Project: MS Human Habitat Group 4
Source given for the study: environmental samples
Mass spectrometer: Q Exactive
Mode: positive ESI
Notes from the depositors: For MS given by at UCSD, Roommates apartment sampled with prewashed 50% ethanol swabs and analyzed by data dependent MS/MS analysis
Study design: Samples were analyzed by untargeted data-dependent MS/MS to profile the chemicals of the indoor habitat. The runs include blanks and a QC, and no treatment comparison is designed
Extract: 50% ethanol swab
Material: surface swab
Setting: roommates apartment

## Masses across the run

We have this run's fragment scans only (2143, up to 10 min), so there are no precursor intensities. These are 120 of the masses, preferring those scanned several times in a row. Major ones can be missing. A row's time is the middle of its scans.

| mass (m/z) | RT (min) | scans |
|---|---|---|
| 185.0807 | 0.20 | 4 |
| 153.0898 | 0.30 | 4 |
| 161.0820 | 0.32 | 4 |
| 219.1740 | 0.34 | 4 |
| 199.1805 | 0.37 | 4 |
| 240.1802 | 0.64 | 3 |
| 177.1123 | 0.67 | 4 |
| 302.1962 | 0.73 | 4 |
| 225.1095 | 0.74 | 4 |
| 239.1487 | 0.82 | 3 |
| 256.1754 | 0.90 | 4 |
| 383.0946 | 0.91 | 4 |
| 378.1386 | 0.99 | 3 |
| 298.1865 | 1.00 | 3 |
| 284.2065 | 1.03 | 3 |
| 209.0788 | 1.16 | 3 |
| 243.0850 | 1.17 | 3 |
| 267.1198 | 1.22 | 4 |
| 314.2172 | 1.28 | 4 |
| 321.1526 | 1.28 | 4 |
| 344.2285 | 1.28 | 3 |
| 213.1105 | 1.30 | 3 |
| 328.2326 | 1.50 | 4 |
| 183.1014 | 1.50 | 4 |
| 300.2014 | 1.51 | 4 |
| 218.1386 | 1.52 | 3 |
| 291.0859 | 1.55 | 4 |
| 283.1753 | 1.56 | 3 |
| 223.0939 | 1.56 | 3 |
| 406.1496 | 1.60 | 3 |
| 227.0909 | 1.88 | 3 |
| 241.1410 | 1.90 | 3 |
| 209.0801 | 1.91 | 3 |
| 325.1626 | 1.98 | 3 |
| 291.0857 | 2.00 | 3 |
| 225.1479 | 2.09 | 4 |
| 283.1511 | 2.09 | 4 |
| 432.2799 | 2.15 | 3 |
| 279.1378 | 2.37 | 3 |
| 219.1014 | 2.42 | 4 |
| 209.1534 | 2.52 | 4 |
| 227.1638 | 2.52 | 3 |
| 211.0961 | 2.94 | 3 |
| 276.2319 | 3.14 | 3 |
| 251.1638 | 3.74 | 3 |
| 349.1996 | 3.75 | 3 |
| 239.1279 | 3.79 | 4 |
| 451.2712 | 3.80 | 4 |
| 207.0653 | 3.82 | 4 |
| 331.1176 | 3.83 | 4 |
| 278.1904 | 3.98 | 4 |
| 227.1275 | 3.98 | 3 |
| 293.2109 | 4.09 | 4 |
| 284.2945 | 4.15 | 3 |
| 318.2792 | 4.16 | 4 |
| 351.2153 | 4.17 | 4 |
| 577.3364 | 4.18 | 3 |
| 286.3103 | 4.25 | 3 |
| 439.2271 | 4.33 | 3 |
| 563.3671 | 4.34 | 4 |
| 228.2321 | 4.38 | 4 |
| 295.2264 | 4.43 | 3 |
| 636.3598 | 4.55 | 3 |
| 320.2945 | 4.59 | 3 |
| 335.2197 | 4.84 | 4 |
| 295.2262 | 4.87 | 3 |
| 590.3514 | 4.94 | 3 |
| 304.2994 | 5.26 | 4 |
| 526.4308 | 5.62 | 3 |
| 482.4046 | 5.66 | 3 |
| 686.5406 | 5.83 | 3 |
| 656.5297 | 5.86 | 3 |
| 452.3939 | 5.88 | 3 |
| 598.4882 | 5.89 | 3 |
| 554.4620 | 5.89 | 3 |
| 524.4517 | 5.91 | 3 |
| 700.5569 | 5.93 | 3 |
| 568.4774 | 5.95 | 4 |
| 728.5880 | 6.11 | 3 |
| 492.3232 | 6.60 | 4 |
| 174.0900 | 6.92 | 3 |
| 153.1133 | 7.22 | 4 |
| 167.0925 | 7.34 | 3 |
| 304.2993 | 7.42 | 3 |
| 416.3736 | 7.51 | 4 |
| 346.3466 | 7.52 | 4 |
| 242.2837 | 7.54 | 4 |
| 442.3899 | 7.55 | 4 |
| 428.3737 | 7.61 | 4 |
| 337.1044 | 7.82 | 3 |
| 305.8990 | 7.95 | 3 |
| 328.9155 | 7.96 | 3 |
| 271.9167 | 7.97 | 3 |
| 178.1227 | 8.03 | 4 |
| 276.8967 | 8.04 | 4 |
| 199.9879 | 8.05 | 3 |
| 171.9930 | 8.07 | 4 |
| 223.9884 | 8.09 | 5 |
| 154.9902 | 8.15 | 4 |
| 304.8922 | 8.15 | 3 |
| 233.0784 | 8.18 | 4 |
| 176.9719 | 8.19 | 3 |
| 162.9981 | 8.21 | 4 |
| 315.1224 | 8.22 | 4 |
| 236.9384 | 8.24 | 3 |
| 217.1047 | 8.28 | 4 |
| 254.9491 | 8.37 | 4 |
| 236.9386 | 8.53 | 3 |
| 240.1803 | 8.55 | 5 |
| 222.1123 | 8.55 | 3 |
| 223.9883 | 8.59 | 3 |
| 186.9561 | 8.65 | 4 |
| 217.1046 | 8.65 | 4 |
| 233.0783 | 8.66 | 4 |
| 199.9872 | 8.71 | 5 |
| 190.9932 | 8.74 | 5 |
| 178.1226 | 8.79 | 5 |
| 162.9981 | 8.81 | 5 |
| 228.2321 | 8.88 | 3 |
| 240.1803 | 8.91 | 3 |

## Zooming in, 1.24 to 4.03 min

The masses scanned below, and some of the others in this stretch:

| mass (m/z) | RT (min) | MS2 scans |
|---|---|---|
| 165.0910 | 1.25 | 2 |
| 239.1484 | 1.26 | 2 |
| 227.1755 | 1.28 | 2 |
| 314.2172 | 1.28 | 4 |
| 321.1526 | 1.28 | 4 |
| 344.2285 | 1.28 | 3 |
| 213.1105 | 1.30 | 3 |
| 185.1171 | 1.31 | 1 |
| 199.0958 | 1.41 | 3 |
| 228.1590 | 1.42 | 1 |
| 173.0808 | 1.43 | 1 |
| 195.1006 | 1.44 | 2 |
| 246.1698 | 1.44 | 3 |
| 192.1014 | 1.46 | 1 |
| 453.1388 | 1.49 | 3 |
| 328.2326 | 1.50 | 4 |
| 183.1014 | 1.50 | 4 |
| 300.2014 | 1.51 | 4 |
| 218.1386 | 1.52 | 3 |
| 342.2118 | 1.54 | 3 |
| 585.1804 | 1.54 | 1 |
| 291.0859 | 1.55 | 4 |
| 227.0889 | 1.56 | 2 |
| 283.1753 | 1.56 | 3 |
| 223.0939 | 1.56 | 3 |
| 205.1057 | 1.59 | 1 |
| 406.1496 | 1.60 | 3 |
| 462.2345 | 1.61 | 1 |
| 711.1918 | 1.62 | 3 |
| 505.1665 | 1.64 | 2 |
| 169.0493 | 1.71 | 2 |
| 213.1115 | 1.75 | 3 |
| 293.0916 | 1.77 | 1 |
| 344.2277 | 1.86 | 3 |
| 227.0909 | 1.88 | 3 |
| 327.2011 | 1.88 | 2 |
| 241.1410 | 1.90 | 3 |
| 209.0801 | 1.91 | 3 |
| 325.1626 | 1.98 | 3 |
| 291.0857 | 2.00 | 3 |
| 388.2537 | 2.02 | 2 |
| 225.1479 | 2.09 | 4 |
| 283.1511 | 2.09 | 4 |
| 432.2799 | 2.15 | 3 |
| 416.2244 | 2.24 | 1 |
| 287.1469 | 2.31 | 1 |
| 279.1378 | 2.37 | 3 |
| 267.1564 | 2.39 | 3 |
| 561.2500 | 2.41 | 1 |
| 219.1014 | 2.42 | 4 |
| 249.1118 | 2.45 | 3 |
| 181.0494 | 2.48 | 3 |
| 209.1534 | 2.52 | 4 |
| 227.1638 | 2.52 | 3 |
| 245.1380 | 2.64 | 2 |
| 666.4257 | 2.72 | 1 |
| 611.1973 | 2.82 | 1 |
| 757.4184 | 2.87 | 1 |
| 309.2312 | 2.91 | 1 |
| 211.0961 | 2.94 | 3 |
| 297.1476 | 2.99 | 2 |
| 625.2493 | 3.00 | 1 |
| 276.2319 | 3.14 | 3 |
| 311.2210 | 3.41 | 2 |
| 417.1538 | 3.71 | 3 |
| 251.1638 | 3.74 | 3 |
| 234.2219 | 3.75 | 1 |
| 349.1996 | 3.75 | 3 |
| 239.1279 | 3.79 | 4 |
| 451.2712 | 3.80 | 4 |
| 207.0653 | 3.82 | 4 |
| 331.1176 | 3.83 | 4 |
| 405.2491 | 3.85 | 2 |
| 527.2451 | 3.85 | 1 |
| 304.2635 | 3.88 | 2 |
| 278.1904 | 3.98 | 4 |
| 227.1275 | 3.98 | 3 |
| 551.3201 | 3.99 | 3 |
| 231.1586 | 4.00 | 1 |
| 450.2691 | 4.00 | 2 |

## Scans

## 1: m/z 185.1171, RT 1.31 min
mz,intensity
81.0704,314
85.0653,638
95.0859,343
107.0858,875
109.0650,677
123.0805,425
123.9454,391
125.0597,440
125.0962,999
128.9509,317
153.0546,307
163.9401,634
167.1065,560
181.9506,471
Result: Ion formula C10H17O3+; adduct and structure open. Estimated probability 0.99.
Fragment ions: 81.0704 = C6H9+; 85.0653 = C5H9O+; 95.0859 = C7H11+ (C3H6O3 lost); 107.0858 = C8H11+ (C2H6O3 lost); 109.0650 = C7H9O+ (C3H8O2 lost); 123.0805 = C8H11O+ (C2H6O2 lost); 125.0597 = C7H9O2+ (C3H8O lost); 125.0962 = C8H13O+ (C2H4O2 lost); 167.1065 = C10H15O2+ (H2O lost)

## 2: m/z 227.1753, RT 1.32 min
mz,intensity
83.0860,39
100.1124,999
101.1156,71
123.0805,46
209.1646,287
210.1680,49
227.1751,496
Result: Ion formula C12H23N2O2+; adduct and structure open. Estimated probability 1.00.
Fragment ions: 100.1124 = C6H14N+; 123.0805 = C8H11O+; 209.1646 = C12H21N2O+ (H2O lost); 227.1751 = C12H23N2O2+ precursor

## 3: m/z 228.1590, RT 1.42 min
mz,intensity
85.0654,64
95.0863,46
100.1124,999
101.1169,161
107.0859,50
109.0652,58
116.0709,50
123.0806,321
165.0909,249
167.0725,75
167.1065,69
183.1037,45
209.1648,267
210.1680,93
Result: Ion formula C12H22NO3+; adduct and structure open. Estimated probability 0.99.
Fragment ions: 85.0654 = C5H9O+; 95.0863 = C7H11+; 100.1124 = C6H14N+; 107.0859 = C8H11+; 109.0652 = C7H9O+; 116.0709 = C5H10NO2+; 123.0806 = C8H11O+; 165.0909 = C10H13O2+; 167.1065 = C10H15O2+ (C2H7NO lost)

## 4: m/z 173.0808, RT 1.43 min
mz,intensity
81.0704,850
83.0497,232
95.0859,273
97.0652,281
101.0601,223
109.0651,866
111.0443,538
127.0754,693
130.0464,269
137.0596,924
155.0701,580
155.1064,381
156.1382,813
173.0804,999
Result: Ion formula C8H13O4+; adduct and structure open. Estimated probability 0.96.
Fragment ions: 81.0704 = C6H9+ (C2H4O4 lost); 83.0497 = C5H7O+ (C3H6O3 lost); 95.0859 = C7H11+ (CH2O4 lost); 97.0652 = C6H9O+ (C2H4O3 lost); 101.0601 = C5H9O2+ (C3H4O2 lost); 109.0651 = C7H9O+ (CH2O2 + H2O lost); 111.0443 = C6H7O2+ (C2H6O2 lost); 127.0754 = C7H11O2+ (CH2O2 lost); 137.0596 = C8H9O2+ (2 H2O lost); 155.0701 = C8H11O3+ (H2O lost); 173.0804 = C8H13O4+ precursor

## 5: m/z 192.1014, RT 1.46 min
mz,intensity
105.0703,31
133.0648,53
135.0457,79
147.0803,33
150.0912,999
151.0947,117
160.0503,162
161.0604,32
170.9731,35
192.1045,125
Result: Ion formula C11H14NO2+; adduct and structure open. Estimated probability 0.96.
Fragment ions: 133.0648 = C9H9O+ (C2H5NO lost); 150.0912 = C9H12NO+ (C2H2O lost)

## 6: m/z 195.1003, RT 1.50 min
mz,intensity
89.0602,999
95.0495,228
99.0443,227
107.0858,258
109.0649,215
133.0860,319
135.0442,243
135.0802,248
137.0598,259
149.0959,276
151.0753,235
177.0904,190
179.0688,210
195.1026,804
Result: C11H15O3+; most likely C11H14O3 as [M+H]+. No structure assigned. Estimated probability 0.95.
Fragment ions: 95.0495 = C6H7O+; 99.0443 = C5H7O2+ (C6H8O lost); 107.0858 = C8H11+ (C3H4O3 lost); 109.0649 = C7H9O+ (C4H6O2 lost); 135.0442 = C8H7O2+ (C3H8O lost); 135.0802 = C9H11O+ (C2H4O2 lost); 137.0598 = C8H9O2+ (C3H6O lost); 149.0959 = C10H13O+ (CH2O2 lost); 151.0753 = C9H11O2+ (C2H4O lost); 177.0904 = C11H13O2+ (H2O lost); 195.1026 = C11H15O3+ precursor

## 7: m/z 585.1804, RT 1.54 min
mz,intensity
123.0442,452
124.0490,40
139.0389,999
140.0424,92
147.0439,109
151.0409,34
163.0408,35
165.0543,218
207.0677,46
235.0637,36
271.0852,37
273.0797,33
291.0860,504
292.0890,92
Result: Ion formula C26H33O15+; adduct and structure open. Estimated probability 1.00.
Fragment ions: 123.0442 = C7H7O2+; 139.0389 = C7H7O3+; 147.0439 = C9H7O2+; 165.0543 = C9H9O3+; 291.0860 = C15H15O6+

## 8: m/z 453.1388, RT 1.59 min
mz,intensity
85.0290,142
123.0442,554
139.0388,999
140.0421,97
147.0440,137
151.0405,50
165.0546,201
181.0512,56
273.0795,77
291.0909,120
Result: C21H25O11+; most likely C21H24O11 as [M+H]+. No structure assigned. Estimated probability 0.98.
Candidates for C21H24O11 [M+H]+, with the chance of each: Catechin 7-O-glucopyranoside, OCC1OC(Oc2cc(O)c3c(c2)OC(c2ccc(O)c(O)c2)C(O)C3)C(O)C(O)C1O 0.50; Catechin-5-O-glucoside, OCC1OC(Oc2cc(O)cc3c2CC(O)C(c2ccc(O)c(O)c2)O3)C(O)C(O)C1O 0.17; Catechin 4'-O-glucopyranoside, OCC1OC(Oc2ccc(C3Oc4cc(O)cc(O)c4CC3O)cc2O)C(O)C(O)C1O 0.07; Catechin 3'-glucoside, OCC1OC(Oc2cc(C3Oc4cc(O)cc(O)c4CC3O)ccc2O)C(O)C(O)C1O 0.05; something else 0.21
Fragment ions: 85.0290 = C4H5O2+; 123.0442 = C7H7O2+; 139.0388 = C7H7O3+; 147.0440 = C9H7O2+; 165.0546 = C9H9O3+

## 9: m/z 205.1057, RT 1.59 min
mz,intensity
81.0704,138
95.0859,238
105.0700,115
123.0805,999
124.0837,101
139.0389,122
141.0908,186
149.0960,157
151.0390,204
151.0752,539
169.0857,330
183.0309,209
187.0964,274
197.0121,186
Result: C9H17O5+; most likely C9H16O5 as [M+H]+. No structure assigned. Estimated probability 0.96.
Fragment ions: 81.0704 = C6H9+; 95.0859 = C7H11+; 105.0700 = C8H9+; 123.0805 = C8H11O+; 139.0389 = C7H7O3+; 141.0908 = C8H13O2+ (CH2O2 + H2O lost); 151.0752 = C9H11O2+ (3 H2O lost); 169.0857 = C9H13O3+ (2 H2O lost); 187.0964 = C9H15O4+ (H2O lost)

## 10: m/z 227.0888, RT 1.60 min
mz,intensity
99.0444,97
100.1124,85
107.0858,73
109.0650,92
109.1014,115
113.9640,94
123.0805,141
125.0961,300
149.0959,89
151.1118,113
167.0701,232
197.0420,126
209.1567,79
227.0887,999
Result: C9H16NaO5+; most likely C9H16O5 as [M+Na]+. No structure assigned. This ion alone may not settle the call. Estimated probability 0.92.
Fragment ions: 99.0444 = C5H7O2+; 107.0858 = C8H11+; 109.0650 = C7H9O+; 109.1014 = C8H13+; 123.0805 = C8H11O+; 125.0961 = C8H13O+; 167.0701 = C9H11O3+; 197.0420 = C7H10NaO5+ (C2H6 lost); 227.0887 = C9H16NaO5+ precursor

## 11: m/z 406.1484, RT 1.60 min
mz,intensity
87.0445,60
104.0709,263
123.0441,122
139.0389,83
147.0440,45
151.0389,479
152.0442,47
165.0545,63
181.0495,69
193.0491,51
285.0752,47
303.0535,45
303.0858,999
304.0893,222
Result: C20H24NO8+; most likely C20H23NO8 as [M+H]+. No structure assigned. Estimated probability 0.95.
Candidates for C20H23NO8 [M+H]+, with the chance of each: O=C(O)CCCNCc1c(O)cc(O)c2c1OC(c1ccc(O)c(O)c1)C(O)C2 (in silico) 0.20; something else 0.80
Fragment ions: 87.0445 = C4H7O2+; 104.0709 = C4H10NO2+; 123.0441 = C7H7O2+; 139.0389 = C7H7O3+; 147.0440 = C9H7O2+; 151.0389 = C8H7O3+; 165.0545 = C9H9O3+; 181.0495 = C9H9O4+; 193.0491 = C10H9O4+; 285.0752 = C16H13O5+; 303.0858 = C16H15O6+

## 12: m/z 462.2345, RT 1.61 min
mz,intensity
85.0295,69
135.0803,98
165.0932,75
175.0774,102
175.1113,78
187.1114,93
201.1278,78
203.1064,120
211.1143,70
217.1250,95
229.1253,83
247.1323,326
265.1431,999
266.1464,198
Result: C21H36NO10+; most likely C21H32O10 as [M+NH4]+. No structure assigned. Estimated probability 0.99. Likely class: Prenol lipids.
Candidates for C21H32O10 [M+NH4]+, with the chance of each: dihydrophaseic acid 4-O-glucoside, CC(C=CC1(O)C2(C)COC1(C)CC(OC1OC(CO)C(O)C(O)C1O)C2)=CC(=O)O 0.28; CC1C2(OC3OC(CO)C(O)C(O)C3O)CC34CC(=O)OC3(CC(O)C4C)C1(C)CO2 0.05; something else 0.67
Fragment ions: 135.0803 = C9H11O+; 175.1113 = C12H15O+; 187.1114 = C13H15O+; 201.1278 = C14H17O+; 203.1064 = C13H15O2+; 247.1323 = C15H19O3+; 265.1431 = C15H21O4+

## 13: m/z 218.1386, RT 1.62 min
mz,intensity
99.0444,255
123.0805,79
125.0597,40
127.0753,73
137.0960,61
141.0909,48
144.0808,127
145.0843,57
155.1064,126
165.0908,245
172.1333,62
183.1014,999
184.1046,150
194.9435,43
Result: Ion formula C10H20NO4+; adduct and structure open. Estimated probability 1.00.
Fragment ions: 99.0444 = C5H7O2+; 123.0805 = C8H11O+; 127.0753 = C7H11O2+ (C3H9NO2 lost); 137.0960 = C9H13O+; 141.0909 = C8H13O2+ (C2H7NO2 lost); 155.1064 = C9H15O2+ (CH5NO2 lost); 165.0908 = C10H13O2+ (2 H2O + NH3 lost); 172.1333 = C9H18NO2+ (CH2O2 lost); 183.1014 = C10H15O3+ (H2O + NH3 lost)

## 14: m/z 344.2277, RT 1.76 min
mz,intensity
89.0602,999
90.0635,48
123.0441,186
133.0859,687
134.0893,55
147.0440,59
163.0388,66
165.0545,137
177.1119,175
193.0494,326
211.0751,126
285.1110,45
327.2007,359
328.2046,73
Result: Likely heptaethylene glycol, OCCOCCOCCOCCOCCOCCOCCO (C14H30O8, [M+NH4]+). Estimated probability 0.80.
Candidates for C14H30O8 [M+NH4]+, with the chance of each: heptaethylene glycol, OCCOCCOCCOCCOCCOCCOCCO 0.80; something else 0.20
Fragment ions: 89.0602 = C4H9O2+; 123.0441 = C7H7O2+; 147.0440 = C9H7O2+; 165.0545 = C9H9O3+; 177.1119 = C8H17O4+; 327.2007 = C14H31O8+ (NH3 lost)

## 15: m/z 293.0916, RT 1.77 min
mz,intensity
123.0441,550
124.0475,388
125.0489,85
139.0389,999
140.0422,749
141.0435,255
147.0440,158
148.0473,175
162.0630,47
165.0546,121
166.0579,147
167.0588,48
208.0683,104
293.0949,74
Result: By mass alone: 139.0389 C7H7O3+, 123.0441 C7H7O2+.

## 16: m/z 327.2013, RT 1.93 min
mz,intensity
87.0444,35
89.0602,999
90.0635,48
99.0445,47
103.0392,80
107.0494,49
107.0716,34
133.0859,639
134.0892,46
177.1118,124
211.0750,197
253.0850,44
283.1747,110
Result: Comes out with scan 14, and the two masses fit one molecule, C14H30O8, as [M+NH4]+ there and [M+H]+ here. C14H30O8, seen as [M+H]+; assigned to heptaethylene glycol, OCCOCCOCCOCCOCCOCCOCCO. Estimated probability 0.93.
Candidates for C14H30O8 [M+H]+, with the chance of each: heptaethylene glycol, OCCOCCOCCOCCOCCOCCOCCO 0.93; something else 0.07
Fragment ions: 89.0602 = C4H9O2+; 99.0445 = C5H7O2+; 103.0392 = C4H7O3+; 107.0494 = C7H7O+; 177.1118 = C8H17O4+; 283.1747 = C12H27O7+ (C2H4O lost)

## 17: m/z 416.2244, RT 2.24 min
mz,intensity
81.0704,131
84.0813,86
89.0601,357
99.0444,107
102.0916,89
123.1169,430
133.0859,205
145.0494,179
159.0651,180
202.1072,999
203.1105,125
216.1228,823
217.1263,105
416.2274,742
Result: By mass alone: 123.1169 C9H15+, 102.0916 C5H12NO+, 99.0444 C5H7O2+, 89.0601 C4H9O2+, 84.0813 C5H10N+, 81.0704 C6H9+. Commonly read as 89.0601 (polyethylene glycol unit), though other structures fit.

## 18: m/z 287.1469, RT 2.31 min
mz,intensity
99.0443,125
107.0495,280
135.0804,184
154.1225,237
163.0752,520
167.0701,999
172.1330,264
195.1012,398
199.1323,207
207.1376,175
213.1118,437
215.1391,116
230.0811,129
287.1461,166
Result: C14H23O6+; most likely C14H22O6 as [M+H]+. No structure assigned. Estimated probability 0.82.
Candidates for C14H22O6 [M+H]+, with the chance of each: COc1cc(CCCO)cc(OC)c1OC(CO)CO 0.13; something else 0.87
Fragment ions: 99.0443 = C5H7O2+; 107.0495 = C7H7O+; 135.0804 = C9H11O+; 167.0701 = C9H11O3+; 195.1012 = C11H15O3+ (C3H8O3 lost); 199.1323 = C11H19O3+ (C3H4O3 lost); 207.1376 = C13H19O2+ (CH4O4 lost); 213.1118 = C11H17O4+ (C3H6O2 lost); 287.1461 = C14H23O6+ precursor

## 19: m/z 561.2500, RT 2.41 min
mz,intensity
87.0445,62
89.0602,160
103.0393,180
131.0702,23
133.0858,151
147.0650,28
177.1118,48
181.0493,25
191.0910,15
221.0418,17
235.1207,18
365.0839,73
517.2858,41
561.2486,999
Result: By mass alone: 131.0702 C6H11O3+, 103.0393 C4H7O3+, 89.0602 C4H9O2+, 87.0445 C4H7O2+. Commonly read as 89.0602 (polyethylene glycol unit), though other structures fit.

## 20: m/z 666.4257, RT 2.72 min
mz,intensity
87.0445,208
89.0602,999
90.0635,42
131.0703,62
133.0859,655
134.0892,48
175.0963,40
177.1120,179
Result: C29H64NO15+; most likely C29H60O15 as [M+NH4]+. No structure assigned. Estimated probability 0.83.
Candidates for C29H60O15 [M+NH4]+, with the chance of each: COCCOCCOCCOCCOCCOCCOCCOCCOCCOCCOCCOCCOCCOCCO 0.16; OCCOCCOCCOCCOCCOCCOCCCOCCOCCOCCOCCOCCOCCOCCO (in silico) 0.06; something else 0.78
Fragment ions: 87.0445 = C4H7O2+; 89.0602 = C4H9O2+; 131.0703 = C6H11O3+; 177.1120 = C8H17O4+

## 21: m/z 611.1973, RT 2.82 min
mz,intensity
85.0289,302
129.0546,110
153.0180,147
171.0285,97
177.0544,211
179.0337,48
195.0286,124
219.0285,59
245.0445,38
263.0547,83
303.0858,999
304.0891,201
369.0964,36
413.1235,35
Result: [M+H]+ of C28H34O15; a weak lead is Hesperidin, COc1ccc(C2CC(=O)c3c(O)cc(OC4OC(COC5OC(C)C(O)C(O)C5O)C(O)C(O)C4O)cc3O2)cc1O or something close to it. Estimated probability 0.51.
Fragment ions: 85.0289 = C4H5O2+; 129.0546 = C6H9O3+; 153.0180 = C7H5O4+; 171.0285 = C7H7O5+; 177.0544 = C10H9O3+; 179.0337 = C9H7O4+; 195.0286 = C9H7O5+; 219.0285 = C11H7O5+; 263.0547 = C13H11O6+; 303.0858 = C16H15O6+

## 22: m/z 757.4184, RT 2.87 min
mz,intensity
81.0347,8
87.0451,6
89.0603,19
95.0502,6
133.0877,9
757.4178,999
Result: Ion formula C33H66NaO17+; adduct and structure open. This ion alone may not settle the call.

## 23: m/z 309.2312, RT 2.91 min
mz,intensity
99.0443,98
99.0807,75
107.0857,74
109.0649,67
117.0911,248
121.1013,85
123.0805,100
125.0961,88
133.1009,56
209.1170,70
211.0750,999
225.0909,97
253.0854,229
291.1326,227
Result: By mass alone: 121.1013 C9H13+, 117.0911 C6H13O2+, 109.0649 C7H9O+, 107.0857 C8H11+, 99.0807 C6H11O+, 99.0443 C5H7O2+.

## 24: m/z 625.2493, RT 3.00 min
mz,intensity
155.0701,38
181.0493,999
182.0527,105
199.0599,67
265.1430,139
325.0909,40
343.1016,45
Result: [M+H]+ of C30H40O14; a weak lead is COc1cc(C(=O)OCC2OC(OC3CC4(C)COC(C)(C3)C4(O)C=CC(C)=CC(=O)O)C(O)C(O)C2O)cc(OC)c1O or something close to it. Estimated probability 0.64. Likely class: Tannins.
Fragment ions: 181.0493 = C9H9O4+; 199.0599 = C9H11O5+; 265.1430 = C15H21O4+; 343.1016 = C15H19O9+

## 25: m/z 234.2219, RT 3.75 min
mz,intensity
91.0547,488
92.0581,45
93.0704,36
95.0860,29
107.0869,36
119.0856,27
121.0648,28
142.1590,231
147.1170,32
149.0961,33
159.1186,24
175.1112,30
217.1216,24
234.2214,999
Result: Tentative composition C16H28N+. This spectrum alone may not be enough to confirm it. Estimated probability 0.52.
Fragment ions: 91.0547 = C7H7+; 93.0704 = C7H9+; 95.0860 = C7H11+; 119.0856 = C9H11+; 142.1590 = C9H20N+ (C7H8 lost); 147.1170 = C11H15+ (C5H13N lost); 234.2214 = C16H28N+ precursor

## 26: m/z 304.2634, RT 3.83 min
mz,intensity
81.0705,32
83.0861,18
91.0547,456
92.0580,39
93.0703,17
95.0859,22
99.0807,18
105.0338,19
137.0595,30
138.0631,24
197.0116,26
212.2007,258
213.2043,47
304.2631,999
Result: C20H34NO+; most likely C20H34NO as [M]+. No structure assigned. Estimated probability 0.87.
Candidates for C20H34NO [M]+, with the chance of each: CC(=O)CCCCCCCCC[N+](C)(C)Cc1ccccc1 (in silico) 0.22; something else 0.78
Fragment ions: 81.0705 = C6H9+; 91.0547 = C7H7+; 95.0859 = C7H11+; 105.0338 = C7H5O+; 212.2007 = C13H26NO+ (C7H8 lost); 304.2631 = C20H34NO+ precursor

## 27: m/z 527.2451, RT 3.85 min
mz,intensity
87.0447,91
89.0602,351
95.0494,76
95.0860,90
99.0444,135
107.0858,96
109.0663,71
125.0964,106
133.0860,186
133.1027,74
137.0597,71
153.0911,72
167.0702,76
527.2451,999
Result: Tentative composition C24H40NaO11+. Estimated probability 0.55.
Fragment ions: 87.0447 = C4H7O2+; 89.0602 = C4H9O2+; 95.0494 = C6H7O+; 95.0860 = C7H11+; 99.0444 = C5H7O2+; 107.0858 = C8H11+; 125.0964 = C8H13O+; 137.0597 = C8H9O2+; 153.0911 = C9H13O2+; 167.0702 = C9H11O3+; 527.2451 = C24H40NaO11+ precursor

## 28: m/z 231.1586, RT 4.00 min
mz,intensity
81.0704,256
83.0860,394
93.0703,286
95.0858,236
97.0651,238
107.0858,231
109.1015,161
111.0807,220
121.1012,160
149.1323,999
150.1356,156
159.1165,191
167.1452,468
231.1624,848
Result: By mass alone: 111.0807 C7H11O+, 109.1015 C8H13+, 97.0651 C6H9O+, 95.0858 C7H11+, 83.0860 C6H11+, 81.0704 C6H9+.

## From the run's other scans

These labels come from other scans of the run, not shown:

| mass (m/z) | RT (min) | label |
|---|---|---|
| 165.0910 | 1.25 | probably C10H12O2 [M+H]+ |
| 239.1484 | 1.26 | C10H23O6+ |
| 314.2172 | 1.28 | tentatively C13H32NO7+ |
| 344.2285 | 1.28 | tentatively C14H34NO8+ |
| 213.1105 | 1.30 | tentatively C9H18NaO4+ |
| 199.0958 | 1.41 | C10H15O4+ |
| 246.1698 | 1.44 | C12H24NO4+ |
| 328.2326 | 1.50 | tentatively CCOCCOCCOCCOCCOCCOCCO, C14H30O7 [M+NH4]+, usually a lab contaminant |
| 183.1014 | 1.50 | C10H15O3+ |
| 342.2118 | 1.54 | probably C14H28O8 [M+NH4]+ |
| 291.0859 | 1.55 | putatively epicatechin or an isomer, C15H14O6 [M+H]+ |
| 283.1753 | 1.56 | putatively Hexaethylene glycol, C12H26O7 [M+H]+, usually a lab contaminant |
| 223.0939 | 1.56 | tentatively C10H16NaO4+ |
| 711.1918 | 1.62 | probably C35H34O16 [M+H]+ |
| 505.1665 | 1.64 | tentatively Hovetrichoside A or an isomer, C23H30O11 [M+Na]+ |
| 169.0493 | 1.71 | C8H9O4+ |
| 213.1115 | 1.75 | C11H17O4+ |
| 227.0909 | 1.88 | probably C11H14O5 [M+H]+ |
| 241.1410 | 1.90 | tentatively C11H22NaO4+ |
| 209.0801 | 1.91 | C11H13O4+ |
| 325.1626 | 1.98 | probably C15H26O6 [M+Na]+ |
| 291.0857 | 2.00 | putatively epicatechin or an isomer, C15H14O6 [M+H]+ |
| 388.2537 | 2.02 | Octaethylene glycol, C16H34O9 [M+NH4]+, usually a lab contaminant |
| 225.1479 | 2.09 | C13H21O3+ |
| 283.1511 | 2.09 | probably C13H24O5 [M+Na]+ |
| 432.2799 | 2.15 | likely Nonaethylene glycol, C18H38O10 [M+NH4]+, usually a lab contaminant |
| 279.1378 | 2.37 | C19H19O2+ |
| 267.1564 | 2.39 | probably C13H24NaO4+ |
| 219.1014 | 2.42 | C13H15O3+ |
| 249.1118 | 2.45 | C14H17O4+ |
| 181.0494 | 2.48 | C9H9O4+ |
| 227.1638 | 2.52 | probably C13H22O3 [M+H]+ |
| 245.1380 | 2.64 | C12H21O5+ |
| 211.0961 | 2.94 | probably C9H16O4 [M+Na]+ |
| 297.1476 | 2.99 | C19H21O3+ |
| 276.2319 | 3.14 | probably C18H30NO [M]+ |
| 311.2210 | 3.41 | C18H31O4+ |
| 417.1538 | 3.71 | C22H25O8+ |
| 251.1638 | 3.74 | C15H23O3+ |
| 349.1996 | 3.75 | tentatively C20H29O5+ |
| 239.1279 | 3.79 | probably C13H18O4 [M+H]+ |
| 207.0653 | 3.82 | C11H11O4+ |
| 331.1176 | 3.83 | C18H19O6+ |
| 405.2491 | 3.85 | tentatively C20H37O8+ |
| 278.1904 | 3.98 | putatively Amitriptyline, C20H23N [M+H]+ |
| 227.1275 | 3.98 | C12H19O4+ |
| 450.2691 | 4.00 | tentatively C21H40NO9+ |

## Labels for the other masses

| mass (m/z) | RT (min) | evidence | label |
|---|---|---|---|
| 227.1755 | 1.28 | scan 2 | C12H23N2O2+ |
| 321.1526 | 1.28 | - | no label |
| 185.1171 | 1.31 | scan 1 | C10H17O3+ |
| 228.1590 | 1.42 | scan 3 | C12H22NO3+ |
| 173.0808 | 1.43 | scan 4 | C8H13O4+ |
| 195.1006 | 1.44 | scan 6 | probably C11H14O3 [M+H]+ |
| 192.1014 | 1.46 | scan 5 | C11H14NO2+ |
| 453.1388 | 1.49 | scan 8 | probably C21H24O11 [M+H]+ |
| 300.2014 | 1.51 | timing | probably [M+NH4]+ of the molecule that gives 283.1753 (putatively Hexaethylene glycol), usually a lab contaminant |
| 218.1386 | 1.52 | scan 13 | C10H20NO4+ |
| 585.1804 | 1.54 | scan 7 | C26H33O15+ |
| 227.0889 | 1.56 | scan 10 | probably C9H16O5 [M+Na]+ |
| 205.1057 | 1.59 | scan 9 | probably C9H16O5 [M+H]+ |
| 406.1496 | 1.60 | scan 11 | probably C20H23NO8 [M+H]+ |
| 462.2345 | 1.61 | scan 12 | probably C21H32O10 [M+NH4]+ |
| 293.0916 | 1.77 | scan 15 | no label |
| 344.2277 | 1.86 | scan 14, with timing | probably [M+NH4]+ of the molecule that gives 327.2011 (heptaethylene glycol), usually a lab contaminant |
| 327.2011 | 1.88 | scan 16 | heptaethylene glycol, C14H30O8 [M+H]+, usually a lab contaminant |
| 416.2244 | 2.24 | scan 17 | no label |
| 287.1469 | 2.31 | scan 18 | probably C14H22O6 [M+H]+ |
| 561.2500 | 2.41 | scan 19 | no label |
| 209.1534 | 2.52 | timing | probably [M+H-H2O]+ of the molecule that gives 227.1638 (C13H22O3) |
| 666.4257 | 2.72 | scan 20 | probably C29H60O15 [M+NH4]+, in a PEG-type series, so probably a contaminant |
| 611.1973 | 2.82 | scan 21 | tentatively Hesperidin or an isomer, C28H34O15 [M+H]+ |
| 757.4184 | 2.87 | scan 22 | probably C33H66NaO17+ |
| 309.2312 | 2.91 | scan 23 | no label |
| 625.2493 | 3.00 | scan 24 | tentatively COc1cc(C(=O)OCC2OC(OC3CC4(C)COC(C)(C3)C4(O)C=CC(C)=CC(=O)O)C(O)C(O)C2O)cc(OC)c1O or an isomer, C30H40O14 [M+H]+ |
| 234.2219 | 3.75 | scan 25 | tentatively C16H28N+ |
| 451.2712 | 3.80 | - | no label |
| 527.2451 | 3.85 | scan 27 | tentatively C24H40NaO11+ |
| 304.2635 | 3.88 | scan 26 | probably C20H34NO [M]+ |
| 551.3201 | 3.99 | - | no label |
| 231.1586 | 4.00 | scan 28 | no label |

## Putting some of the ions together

- At 1.56 min, 2 masses probably come from one molecule, putatively Hexaethylene glycol (C12H26O7), usually a lab contaminant: 283.1753 [M+H]+ and 300.2014 [M+NH4]+.
- At 1.88 min, 2 masses probably come from one molecule, heptaethylene glycol (C14H30O8), usually a lab contaminant: 327.2011 [M+H]+ and 344.2277 [M+NH4]+.
- At 2.52 min, 2 masses probably come from one molecule, C13H22O3: 227.1638 [M+H]+ and 209.1534 [M+H-H2O]+.